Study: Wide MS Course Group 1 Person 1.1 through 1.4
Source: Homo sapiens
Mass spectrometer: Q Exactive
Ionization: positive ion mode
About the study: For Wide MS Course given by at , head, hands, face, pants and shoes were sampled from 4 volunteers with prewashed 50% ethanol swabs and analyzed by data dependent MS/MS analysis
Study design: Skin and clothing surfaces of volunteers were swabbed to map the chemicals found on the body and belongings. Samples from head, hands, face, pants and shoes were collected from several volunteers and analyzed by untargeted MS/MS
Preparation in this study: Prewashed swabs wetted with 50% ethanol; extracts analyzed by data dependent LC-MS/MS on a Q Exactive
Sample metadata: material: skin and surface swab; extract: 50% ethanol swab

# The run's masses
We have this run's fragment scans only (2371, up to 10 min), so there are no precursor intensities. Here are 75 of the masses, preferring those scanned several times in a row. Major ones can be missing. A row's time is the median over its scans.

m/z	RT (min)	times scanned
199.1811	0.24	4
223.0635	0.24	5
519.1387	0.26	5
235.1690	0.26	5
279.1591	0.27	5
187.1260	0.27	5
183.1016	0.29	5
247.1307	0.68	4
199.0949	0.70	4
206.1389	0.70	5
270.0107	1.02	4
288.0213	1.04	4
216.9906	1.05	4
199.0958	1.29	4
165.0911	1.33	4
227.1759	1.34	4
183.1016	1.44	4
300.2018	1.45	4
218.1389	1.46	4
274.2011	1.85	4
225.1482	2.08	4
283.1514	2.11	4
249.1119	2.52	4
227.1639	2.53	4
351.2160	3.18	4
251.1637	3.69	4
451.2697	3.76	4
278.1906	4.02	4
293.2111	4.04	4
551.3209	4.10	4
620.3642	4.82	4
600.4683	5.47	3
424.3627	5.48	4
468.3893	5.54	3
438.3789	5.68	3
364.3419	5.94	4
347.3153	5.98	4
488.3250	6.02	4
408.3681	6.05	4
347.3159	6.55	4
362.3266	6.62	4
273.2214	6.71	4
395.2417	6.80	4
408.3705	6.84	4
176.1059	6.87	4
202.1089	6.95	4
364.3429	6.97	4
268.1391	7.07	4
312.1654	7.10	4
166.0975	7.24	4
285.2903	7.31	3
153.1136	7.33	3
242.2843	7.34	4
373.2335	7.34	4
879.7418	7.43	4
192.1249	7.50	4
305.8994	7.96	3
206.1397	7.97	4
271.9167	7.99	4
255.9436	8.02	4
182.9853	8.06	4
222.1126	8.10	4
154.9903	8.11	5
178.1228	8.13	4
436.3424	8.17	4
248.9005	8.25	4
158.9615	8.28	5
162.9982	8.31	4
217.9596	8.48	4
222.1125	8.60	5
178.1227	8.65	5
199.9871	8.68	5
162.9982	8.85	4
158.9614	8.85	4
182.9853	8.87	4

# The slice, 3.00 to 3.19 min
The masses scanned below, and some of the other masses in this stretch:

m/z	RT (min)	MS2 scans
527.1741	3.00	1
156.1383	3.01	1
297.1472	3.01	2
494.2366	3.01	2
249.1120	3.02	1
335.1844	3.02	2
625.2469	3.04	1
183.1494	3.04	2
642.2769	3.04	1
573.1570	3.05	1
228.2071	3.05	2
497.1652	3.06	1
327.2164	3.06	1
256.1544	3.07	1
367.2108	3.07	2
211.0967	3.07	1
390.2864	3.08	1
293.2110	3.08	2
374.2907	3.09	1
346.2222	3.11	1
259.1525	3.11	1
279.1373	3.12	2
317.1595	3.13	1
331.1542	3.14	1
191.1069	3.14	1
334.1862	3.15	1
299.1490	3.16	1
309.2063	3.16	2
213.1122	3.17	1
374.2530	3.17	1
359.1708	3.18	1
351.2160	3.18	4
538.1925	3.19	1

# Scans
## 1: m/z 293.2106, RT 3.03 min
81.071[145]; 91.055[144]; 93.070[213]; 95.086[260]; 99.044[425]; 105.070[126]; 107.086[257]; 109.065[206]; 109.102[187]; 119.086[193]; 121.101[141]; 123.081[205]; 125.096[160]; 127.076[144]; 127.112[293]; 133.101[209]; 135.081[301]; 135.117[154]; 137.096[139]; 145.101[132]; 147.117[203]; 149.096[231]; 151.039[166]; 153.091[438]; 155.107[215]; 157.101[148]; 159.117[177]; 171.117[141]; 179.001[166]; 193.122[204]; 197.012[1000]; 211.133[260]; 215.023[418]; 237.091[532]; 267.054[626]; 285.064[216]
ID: Ion C18H29O3+, likely [M+H]+ of C18H28O3; structure open.
Assigned peaks:
  81.071 C6H9+
  91.055 C7H7+
  93.070 C7H9+
  95.086 C7H11+
  99.044 C5H7O2+
  105.070 C8H9+
  107.086 C8H11+
  109.065 C7H9O+
  109.102 C8H13+
  119.086 C9H11+
  121.101 C9H13+
  123.081 C8H11O+
  125.096 C8H13O+
  127.076 C7H11O2+
  127.112 C8H15O+
  133.101 C10H13+
  135.081 C9H11O+
  135.117 C10H15+
  137.096 C9H13O+
  145.101 C11H13+
  147.117 C11H15+
  149.096 C10H13O+
  151.039 C8H7O3+
  153.091 C9H13O2+
  155.107 C9H15O2+
  157.101 C12H13+
  159.117 C12H15+
  193.122 C12H17O2+
  211.133 C12H19O3+ (C6H10 lost)

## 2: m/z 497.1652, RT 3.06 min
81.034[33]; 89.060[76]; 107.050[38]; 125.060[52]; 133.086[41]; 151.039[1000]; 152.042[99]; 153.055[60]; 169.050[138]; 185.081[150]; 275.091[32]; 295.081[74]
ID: Composition C23H29O12+; not identified further. Class: Tannins.
Assigned peaks:
  89.060 C4H9O2+
  125.060 C7H9O2+
  133.086 C6H13O3+
  151.039 C8H7O3+
  153.055 C8H9O3+
  169.050 C8H9O4+
  185.081 C9H13O4+
  295.081 C14H15O7+

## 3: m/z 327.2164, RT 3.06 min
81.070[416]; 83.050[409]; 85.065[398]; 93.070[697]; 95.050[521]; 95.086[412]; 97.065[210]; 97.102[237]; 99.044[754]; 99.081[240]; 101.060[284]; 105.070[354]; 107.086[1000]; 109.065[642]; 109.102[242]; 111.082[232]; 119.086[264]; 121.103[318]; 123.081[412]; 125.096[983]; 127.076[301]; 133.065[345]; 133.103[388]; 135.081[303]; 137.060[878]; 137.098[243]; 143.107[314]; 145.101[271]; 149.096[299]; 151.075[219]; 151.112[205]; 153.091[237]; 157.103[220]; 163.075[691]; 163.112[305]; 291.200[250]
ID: Ion C18H31O5+, likely [M+H]+ of C18H30O5; structure open.
Assigned peaks:
  81.070 C6H9+
  83.050 C5H7O+
  85.065 C5H9O+
  93.070 C7H9+
  95.050 C6H7O+
  95.086 C7H11+
  97.065 C6H9O+
  97.102 C7H13+
  99.044 C5H7O2+
  99.081 C6H11O+
  101.060 C5H9O2+
  105.070 C8H9+
  107.086 C8H11+
  109.065 C7H9O+
  109.102 C8H13+
  119.086 C9H11+
  123.081 C8H11O+
  125.096 C8H13O+
  127.076 C7H11O2+
  133.065 C9H9O+
  135.081 C9H11O+
  137.060 C8H9O2+
  143.107 C8H15O2+
  145.101 C11H13+
  149.096 C10H13O+
  151.075 C9H11O2+
  151.112 C10H15O+
  153.091 C9H13O2+
  163.075 C10H11O2+
  163.112 C11H15O+

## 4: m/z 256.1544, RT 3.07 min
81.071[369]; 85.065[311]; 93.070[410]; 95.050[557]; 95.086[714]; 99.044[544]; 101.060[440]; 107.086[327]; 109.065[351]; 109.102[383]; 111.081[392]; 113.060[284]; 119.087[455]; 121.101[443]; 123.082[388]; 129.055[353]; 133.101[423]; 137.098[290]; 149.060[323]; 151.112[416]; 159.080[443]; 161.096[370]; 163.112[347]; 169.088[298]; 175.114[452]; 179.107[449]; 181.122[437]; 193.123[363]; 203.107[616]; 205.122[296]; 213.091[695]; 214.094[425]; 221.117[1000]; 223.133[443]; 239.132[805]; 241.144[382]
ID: Composition C13H22NO4+; not identified further.
Assigned peaks:
  81.071 C6H9+
  85.065 C5H9O+
  93.070 C7H9+
  95.050 C6H7O+
  95.086 C7H11+
  99.044 C5H7O2+
  101.060 C5H9O2+
  107.086 C8H11+
  109.065 C7H9O+
  109.102 C8H13+
  111.081 C7H11O+
  113.060 C6H9O2+
  121.101 C9H13+
  129.055 C6H9O3+
  133.101 C10H13+
  151.112 C10H15O+
  159.080 C11H11O+
  161.096 C11H13O+
  163.112 C11H15O+ (C2H7NO3 lost)
  169.088 C12H11N+•
  179.107 C11H15O2+ (C2H7NO2 lost)
  181.122 C11H17O2+ (C2H5NO2 lost)
  193.123 C12H17O2+ (CH5NO2 lost)
  203.107 C13H15O2+ (2 H2O + NH3 lost)
  221.117 C13H17O3+ (H2O + NH3 lost)

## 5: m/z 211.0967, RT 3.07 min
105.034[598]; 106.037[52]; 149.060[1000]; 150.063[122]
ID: Likely 2-(2-Hydroxyethoxy)ethyl benzoate, O=C(OCCOCCO)c1ccccc1 (C11H14O4, [M+H]+). Class: Benzene and substituted derivatives.
Assigned peaks:
  105.034 C7H5O+ benzoyl
  149.060 C9H9O2+ (piece *CCOC(=O)c1ccccc1)
Candidates for C11H14O4 [M+H]+, with the chance of each:
  0.76 2-(2-Hydroxyethoxy)ethyl benzoate, O=C(OCCOCCO)c1ccccc1
  0.24 other

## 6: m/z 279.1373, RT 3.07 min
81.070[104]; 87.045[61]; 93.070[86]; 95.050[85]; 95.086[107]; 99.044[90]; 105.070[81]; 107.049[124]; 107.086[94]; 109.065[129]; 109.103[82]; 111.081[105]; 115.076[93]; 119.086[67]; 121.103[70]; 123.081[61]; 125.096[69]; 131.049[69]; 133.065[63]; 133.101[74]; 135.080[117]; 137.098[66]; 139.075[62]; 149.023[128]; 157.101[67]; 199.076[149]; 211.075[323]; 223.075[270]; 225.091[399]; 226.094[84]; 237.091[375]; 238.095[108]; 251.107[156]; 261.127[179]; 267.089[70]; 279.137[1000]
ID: Ion C19H19O2+, likely [M+H]+ of C19H18O2; structure open.
Assigned peaks:
  81.070 C6H9+
  87.045 C4H7O2+
  93.070 C7H9+
  95.050 C6H7O+
  95.086 C7H11+
  99.044 C5H7O2+
  105.070 C8H9+
  107.049 C7H7O+
  107.086 C8H11+
  109.065 C7H9O+
  111.081 C7H11O+
  115.076 C6H11O2+
  119.086 C9H11+
  123.081 C8H11O+
  125.096 C8H13O+
  131.049 C9H7O+
  133.065 C9H9O+
  133.101 C10H13+
  135.080 C9H11O+
  139.075 C8H11O2+
  157.101 C12H13+
  199.076 C13H11O2+ (C6H8 lost)
  211.075 C14H11O2+ (C5H8 lost)
  223.075 C15H11O2+ (C4H8 lost)
  225.091 C15H13O2+ (C4H6 lost)
  237.091 C16H13O2+ (C3H6 lost)
  251.107 C17H15O2+ (C2H4 lost)
  261.127 C19H17O+ (H2O lost)
  279.137 precursor
Candidates for C19H18O2 [M+H]+, with the chance of each:
  0.20 Oc1ccc2cc1-c1cc(ccc1O)CCC=CC=CC2
  0.08 Oc1ccc2cc1Oc1ccc(cc1)CCC=CC=CC2
  0.72 other

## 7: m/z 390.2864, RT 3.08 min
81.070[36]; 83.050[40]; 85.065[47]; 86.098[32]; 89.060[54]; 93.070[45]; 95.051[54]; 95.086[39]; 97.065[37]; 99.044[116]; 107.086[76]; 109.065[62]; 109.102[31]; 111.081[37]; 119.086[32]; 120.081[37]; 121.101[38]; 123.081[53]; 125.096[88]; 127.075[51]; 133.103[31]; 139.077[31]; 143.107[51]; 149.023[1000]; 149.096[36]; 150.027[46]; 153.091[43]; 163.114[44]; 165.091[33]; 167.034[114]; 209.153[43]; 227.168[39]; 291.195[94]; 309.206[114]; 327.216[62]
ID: By mass alone: 143.107 C8H15O2+, 127.075 C7H11O2+, 125.096 C8H13O+, 123.081 C8H11O+, 109.065 C7H9O+, 107.086 C8H11+, 99.044 C5H7O2+, 89.060 C4H9O2+.

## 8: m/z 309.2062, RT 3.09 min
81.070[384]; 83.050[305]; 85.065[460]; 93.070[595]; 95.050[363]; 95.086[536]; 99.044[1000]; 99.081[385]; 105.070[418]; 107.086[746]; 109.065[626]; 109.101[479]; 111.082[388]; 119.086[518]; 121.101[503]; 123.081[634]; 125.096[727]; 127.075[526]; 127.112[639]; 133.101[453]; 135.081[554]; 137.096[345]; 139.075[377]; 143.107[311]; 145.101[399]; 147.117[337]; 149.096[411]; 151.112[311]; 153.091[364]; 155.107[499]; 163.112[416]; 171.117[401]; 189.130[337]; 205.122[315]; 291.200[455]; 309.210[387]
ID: Composition C18H29O4+; not identified further.
Assigned peaks:
  81.070 C6H9+
  83.050 C5H7O+
  85.065 C5H9O+
  93.070 C7H9+
  95.050 C6H7O+
  95.086 C7H11+
  99.044 C5H7O2+
  99.081 C6H11O+
  105.070 C8H9+
  107.086 C8H11+
  109.065 C7H9O+
  109.101 C8H13+
  119.086 C9H11+
  121.101 C9H13+
  123.081 C8H11O+
  125.096 C8H13O+
  127.075 C7H11O2+
  127.112 C8H15O+
  133.101 C10H13+
  135.081 C9H11O+
  137.096 C9H13O+
  139.075 C8H11O2+
  143.107 C8H15O2+
  145.101 C11H13+
  147.117 C11H15+
  149.096 C10H13O+
  151.112 C10H15O+
  153.091 C9H13O2+
  155.107 C9H15O2+
  163.112 C11H15O+
  205.122 C13H17O2+
  309.210 precursor

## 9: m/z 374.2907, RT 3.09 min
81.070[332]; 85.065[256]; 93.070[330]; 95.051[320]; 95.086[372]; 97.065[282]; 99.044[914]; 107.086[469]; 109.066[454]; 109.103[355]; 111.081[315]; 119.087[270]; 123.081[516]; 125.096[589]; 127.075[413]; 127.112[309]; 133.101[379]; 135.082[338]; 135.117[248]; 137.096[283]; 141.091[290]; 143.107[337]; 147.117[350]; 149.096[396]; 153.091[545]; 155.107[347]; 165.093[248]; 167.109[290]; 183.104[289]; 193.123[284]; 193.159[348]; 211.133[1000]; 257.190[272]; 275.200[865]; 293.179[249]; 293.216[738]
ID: Ion formula probably C20H40NO5+. This spectrum alone may not be enough to confirm it.
Assigned peaks:
  81.070 C6H9+
  85.065 C5H9O+
  93.070 C7H9+
  95.086 C7H11+
  97.065 C6H9O+
  99.044 C5H7O2+
  107.086 C8H11+
  111.081 C7H11O+
  123.081 C8H11O+
  125.096 C8H13O+
  127.075 C7H11O2+
  127.112 C8H15O+
  133.101 C10H13+
  135.117 C10H15+
  137.096 C9H13O+
  141.091 C8H13O2+
  143.107 C8H15O2+
  147.117 C11H15+
  149.096 C10H13O+
  153.091 C9H13O2+
  155.107 C9H15O2+
  193.123 C12H17O2+
  193.159 C13H21O+
  257.190 C18H25O+
  275.200 C18H27O2+

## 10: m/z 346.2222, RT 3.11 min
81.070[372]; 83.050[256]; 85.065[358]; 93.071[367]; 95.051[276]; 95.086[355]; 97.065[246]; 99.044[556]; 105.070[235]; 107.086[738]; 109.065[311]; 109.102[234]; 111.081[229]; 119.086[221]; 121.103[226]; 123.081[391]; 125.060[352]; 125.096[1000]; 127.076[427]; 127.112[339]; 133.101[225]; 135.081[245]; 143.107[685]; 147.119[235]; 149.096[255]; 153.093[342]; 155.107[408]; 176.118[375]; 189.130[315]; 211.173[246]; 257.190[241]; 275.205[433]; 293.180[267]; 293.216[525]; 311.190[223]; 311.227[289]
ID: Ion formula probably C17H32NO6+.
Assigned peaks:
  81.070 C6H9+
  83.050 C5H7O+
  85.065 C5H9O+
  95.086 C7H11+
  97.065 C6H9O+
  99.044 C5H7O2+
  105.070 C8H9+
  107.086 C8H11+
  109.065 C7H9O+
  109.102 C8H13+
  111.081 C7H11O+
  119.086 C9H11+
  123.081 C8H11O+
  125.060 C7H9O2+
  125.096 C8H13O+
  127.076 C7H11O2+
  127.112 C8H15O+
  133.101 C10H13+
  135.081 C9H11O+
  143.107 C8H15O2+
  149.096 C10H13O+
  155.107 C9H15O2+

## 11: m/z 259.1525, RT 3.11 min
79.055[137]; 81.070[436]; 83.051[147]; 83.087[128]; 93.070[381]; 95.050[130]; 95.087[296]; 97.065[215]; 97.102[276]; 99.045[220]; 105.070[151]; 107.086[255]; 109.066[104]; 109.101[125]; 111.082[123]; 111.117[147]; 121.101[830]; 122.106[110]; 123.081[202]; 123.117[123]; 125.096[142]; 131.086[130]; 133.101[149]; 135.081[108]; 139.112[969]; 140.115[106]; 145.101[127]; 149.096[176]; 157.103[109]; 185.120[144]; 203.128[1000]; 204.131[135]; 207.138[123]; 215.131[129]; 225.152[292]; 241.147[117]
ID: By mass alone: 145.101 C11H13+, 139.112 C9H15O+, 133.101 C10H13+, 131.086 C10H11+, 125.096 C8H13O+, 123.117 C9H15+, 123.081 C8H11O+, 121.101 C9H13+, 111.117 C8H15+, 109.101 C8H13+, 107.086 C8H11+, 105.070 C8H9+, 99.045 C5H7O2+, 97.102 C7H13+, 97.065 C6H9O+, 93.070 C7H9+, 81.070 C6H9+, 79.055 C6H7+.

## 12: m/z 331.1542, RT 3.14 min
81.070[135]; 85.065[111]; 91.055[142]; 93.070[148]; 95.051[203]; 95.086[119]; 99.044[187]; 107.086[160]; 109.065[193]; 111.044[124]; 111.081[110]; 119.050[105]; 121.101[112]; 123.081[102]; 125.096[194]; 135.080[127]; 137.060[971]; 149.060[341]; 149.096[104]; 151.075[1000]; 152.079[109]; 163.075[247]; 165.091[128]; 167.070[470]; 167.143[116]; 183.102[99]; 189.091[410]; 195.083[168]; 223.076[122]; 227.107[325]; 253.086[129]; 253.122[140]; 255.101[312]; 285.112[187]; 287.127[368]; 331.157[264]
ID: Ion C19H23O5+, likely [M+H]+ of C19H22O5; structure open.
Assigned peaks:
  81.070 C6H9+
  85.065 C5H9O+
  91.055 C7H7+
  93.070 C7H9+
  95.086 C7H11+
  99.044 C5H7O2+
  107.086 C8H11+
  109.065 C7H9O+
  111.044 C6H7O2+
  111.081 C7H11O+
  119.050 C8H7O+
  121.101 C9H13+
  123.081 C8H11O+
  125.096 C8H13O+
  135.080 C9H11O+
  137.060 C8H9O2+
  149.060 C9H9O2+
  149.096 C10H13O+
  151.075 C9H11O2+
  163.075 C10H11O2+
  165.091 C10H13O2+
  167.070 C9H11O3+
  167.143 C11H19O+
  183.102 C10H15O3+
  189.091 C12H13O2+
  227.107 C15H15O2+
  253.086 C16H13O3+
  253.122 C17H17O2+ (C2H6O3 lost)
  255.101 C16H15O3+ (C3H8O2 lost)
  285.112 C17H17O4+ (C2H6O lost)
  287.127 C17H19O4+ (C2H4O lost)
  331.157 precursor

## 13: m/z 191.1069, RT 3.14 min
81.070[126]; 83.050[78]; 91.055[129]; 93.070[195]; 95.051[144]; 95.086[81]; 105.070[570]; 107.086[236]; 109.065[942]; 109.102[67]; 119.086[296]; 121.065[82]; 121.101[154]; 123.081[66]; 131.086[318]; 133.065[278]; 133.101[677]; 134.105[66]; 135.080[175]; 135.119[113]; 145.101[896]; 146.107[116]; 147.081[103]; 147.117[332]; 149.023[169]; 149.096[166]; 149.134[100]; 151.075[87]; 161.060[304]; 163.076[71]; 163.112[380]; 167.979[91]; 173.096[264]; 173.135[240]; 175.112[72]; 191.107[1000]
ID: Composition C12H15O2+; not identified further.
Assigned peaks:
  81.070 C6H9+
  83.050 C5H7O+
  91.055 C7H7+
  93.070 C7H9+ (C5H6O2 lost)
  95.086 C7H11+ (C5H4O2 lost)
  105.070 C8H9+ (C4H6O2 lost)
  107.086 C8H11+ (C4H4O2 lost)
  109.065 C7H9O+ (C5H6O lost)
  109.102 C8H13+ (C4H2O2 lost)
  119.086 C9H11+ (C3H4O2 lost)
  121.065 C8H9O+ (C4H6O lost)
  121.101 C9H13+ (C3H2O2 lost)
  123.081 C8H11O+ (C4H4O lost)
  131.086 C10H11+ (C2H4O2 lost)
  133.065 C9H9O+ (C3H6O lost)
  133.101 C10H13+ (C2H2O2 lost)
  135.080 C9H11O+ (C3H4O lost)
  145.101 C11H13+ (CH2O2 lost)
  147.081 C10H11O+ (C2H4O lost)
  147.117 C11H15+ (CO2 lost)
  149.096 C10H13O+ (C2H2O lost)
  151.075 C9H11O2+ (C3H4 lost)
  161.060 C10H9O2+ (C2H6 lost)
  163.076 C10H11O2+ (C2H4 lost)
  163.112 C11H15O+ (CO lost)
  173.096 C12H13O+ (H2O lost)
  191.107 precursor

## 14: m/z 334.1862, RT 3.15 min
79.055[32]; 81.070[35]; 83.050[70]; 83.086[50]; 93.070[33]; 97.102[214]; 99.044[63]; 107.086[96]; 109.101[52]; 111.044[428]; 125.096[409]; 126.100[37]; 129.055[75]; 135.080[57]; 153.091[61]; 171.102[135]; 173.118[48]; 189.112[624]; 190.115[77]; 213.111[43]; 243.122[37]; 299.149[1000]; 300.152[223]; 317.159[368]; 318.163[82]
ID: Ion C15H28NO7+, likely [M+NH4]+ of C15H24O7; structure open.
Assigned peaks:
  83.050 C5H7O+
  83.086 C6H11+
  97.102 C7H13+
  99.044 C5H7O2+
  107.086 C8H11+
  109.101 C8H13+
  111.044 C6H7O2+
  125.096 C8H13O+
  129.055 C6H9O3+
  135.080 C9H11O+
  153.091 C9H13O2+
  171.102 C9H15O3+
  173.118 C9H17O3+
  189.112 C9H17O4+
  213.111 C11H17O4+
  299.149 C15H23O6+ (H2O + NH3 lost)
  317.159 C15H25O7+ (NH3 lost)
Candidates for C15H24O7 [M+NH4]+, with the chance of each:
  0.13 O=C(O)CCCCCCCC(=O)OC1COC2C(O)COC12 (in silico)
  0.87 other

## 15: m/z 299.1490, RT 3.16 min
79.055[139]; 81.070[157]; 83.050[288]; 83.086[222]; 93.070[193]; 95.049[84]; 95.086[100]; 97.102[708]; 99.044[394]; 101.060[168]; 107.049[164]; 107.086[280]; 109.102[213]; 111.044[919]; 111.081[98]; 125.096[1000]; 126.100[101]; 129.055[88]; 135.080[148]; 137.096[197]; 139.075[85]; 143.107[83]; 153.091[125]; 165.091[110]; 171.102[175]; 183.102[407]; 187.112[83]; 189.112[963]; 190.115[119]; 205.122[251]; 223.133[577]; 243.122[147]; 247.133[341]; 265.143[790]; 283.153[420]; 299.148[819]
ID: Appears at about the same time as scan 14, and together they fit one molecule, C15H24O7, as [M+NH4]+ there and [M+H-H2O]+ here. That would make the ion C15H23O6+.
Assigned peaks:
  79.055 C6H7+
  81.070 C6H9+
  83.050 C5H7O+
  83.086 C6H11+
  93.070 C7H9+
  95.049 C6H7O+
  95.086 C7H11+
  97.102 C7H13+
  99.044 C5H7O2+
  101.060 C5H9O2+
  107.049 C7H7O+
  107.086 C8H11+
  109.102 C8H13+
  111.044 C6H7O2+
  111.081 C7H11O+
  125.096 C8H13O+
  129.055 C6H9O3+
  135.080 C9H11O+
  137.096 C9H13O+
  139.075 C8H11O2+
  143.107 C8H15O2+
  153.091 C9H13O2+
  165.091 C10H13O2+
  171.102 C9H15O3+
  183.102 C10H15O3+
  187.112 C13H15O+
  189.112 C9H17O4+
  205.122 C13H17O2+ (C2H6O4 lost)
  223.133 C13H19O3+ (C2H4O3 lost)
  243.122 C12H19O5+ (C3H4O lost)
  299.148 precursor

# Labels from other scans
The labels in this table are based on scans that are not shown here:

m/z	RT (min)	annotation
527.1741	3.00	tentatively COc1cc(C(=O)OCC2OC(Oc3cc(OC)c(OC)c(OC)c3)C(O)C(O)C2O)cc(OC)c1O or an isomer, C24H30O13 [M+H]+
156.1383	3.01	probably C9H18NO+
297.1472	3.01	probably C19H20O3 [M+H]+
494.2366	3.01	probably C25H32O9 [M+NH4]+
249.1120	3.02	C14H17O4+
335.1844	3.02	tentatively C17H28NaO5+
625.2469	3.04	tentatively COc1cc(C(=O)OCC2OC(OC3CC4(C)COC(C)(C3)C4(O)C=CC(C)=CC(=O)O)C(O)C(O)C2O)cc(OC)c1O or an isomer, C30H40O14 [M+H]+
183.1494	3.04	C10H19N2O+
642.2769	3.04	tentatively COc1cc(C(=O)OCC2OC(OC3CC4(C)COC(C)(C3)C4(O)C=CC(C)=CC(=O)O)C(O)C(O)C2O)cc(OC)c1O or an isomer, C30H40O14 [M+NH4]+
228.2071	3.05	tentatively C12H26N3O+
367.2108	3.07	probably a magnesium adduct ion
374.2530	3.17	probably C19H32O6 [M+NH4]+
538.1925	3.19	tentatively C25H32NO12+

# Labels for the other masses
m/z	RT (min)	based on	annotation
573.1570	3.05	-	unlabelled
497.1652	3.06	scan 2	C23H29O12+
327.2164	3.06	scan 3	probably C18H30O5 [M+H]+
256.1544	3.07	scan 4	C13H22NO4+
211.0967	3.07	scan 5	likely 2-(2-Hydroxyethoxy)ethyl benzoate, C11H14O4 [M+H]+, usually a lab contaminant
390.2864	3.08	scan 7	unlabelled
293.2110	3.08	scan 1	probably C18H28O3 [M+H]+
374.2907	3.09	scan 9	tentatively C20H40NO5+
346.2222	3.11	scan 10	tentatively C17H32NO6+
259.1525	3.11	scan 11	unlabelled
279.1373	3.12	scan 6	probably C19H18O2 [M+H]+
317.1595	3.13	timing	probably [M+H]+ of the molecule that gives 334.1862 (C15H24O7)
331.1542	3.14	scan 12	probably C19H22O5 [M+H]+
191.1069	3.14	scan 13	C12H15O2+
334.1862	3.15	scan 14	probably C15H24O7 [M+NH4]+
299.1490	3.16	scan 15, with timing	probably [M+H-H2O]+ of the molecule that gives 334.1862 (C15H24O7)
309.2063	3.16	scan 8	C18H29O4+
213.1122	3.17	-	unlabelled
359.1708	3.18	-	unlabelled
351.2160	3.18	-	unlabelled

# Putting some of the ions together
- At 3.15 min, 3 masses probably come from one molecule, C15H24O7: 334.1862 [M+NH4]+, 317.1595 [M+H]+ and 299.1490 [M+H-H2O]+.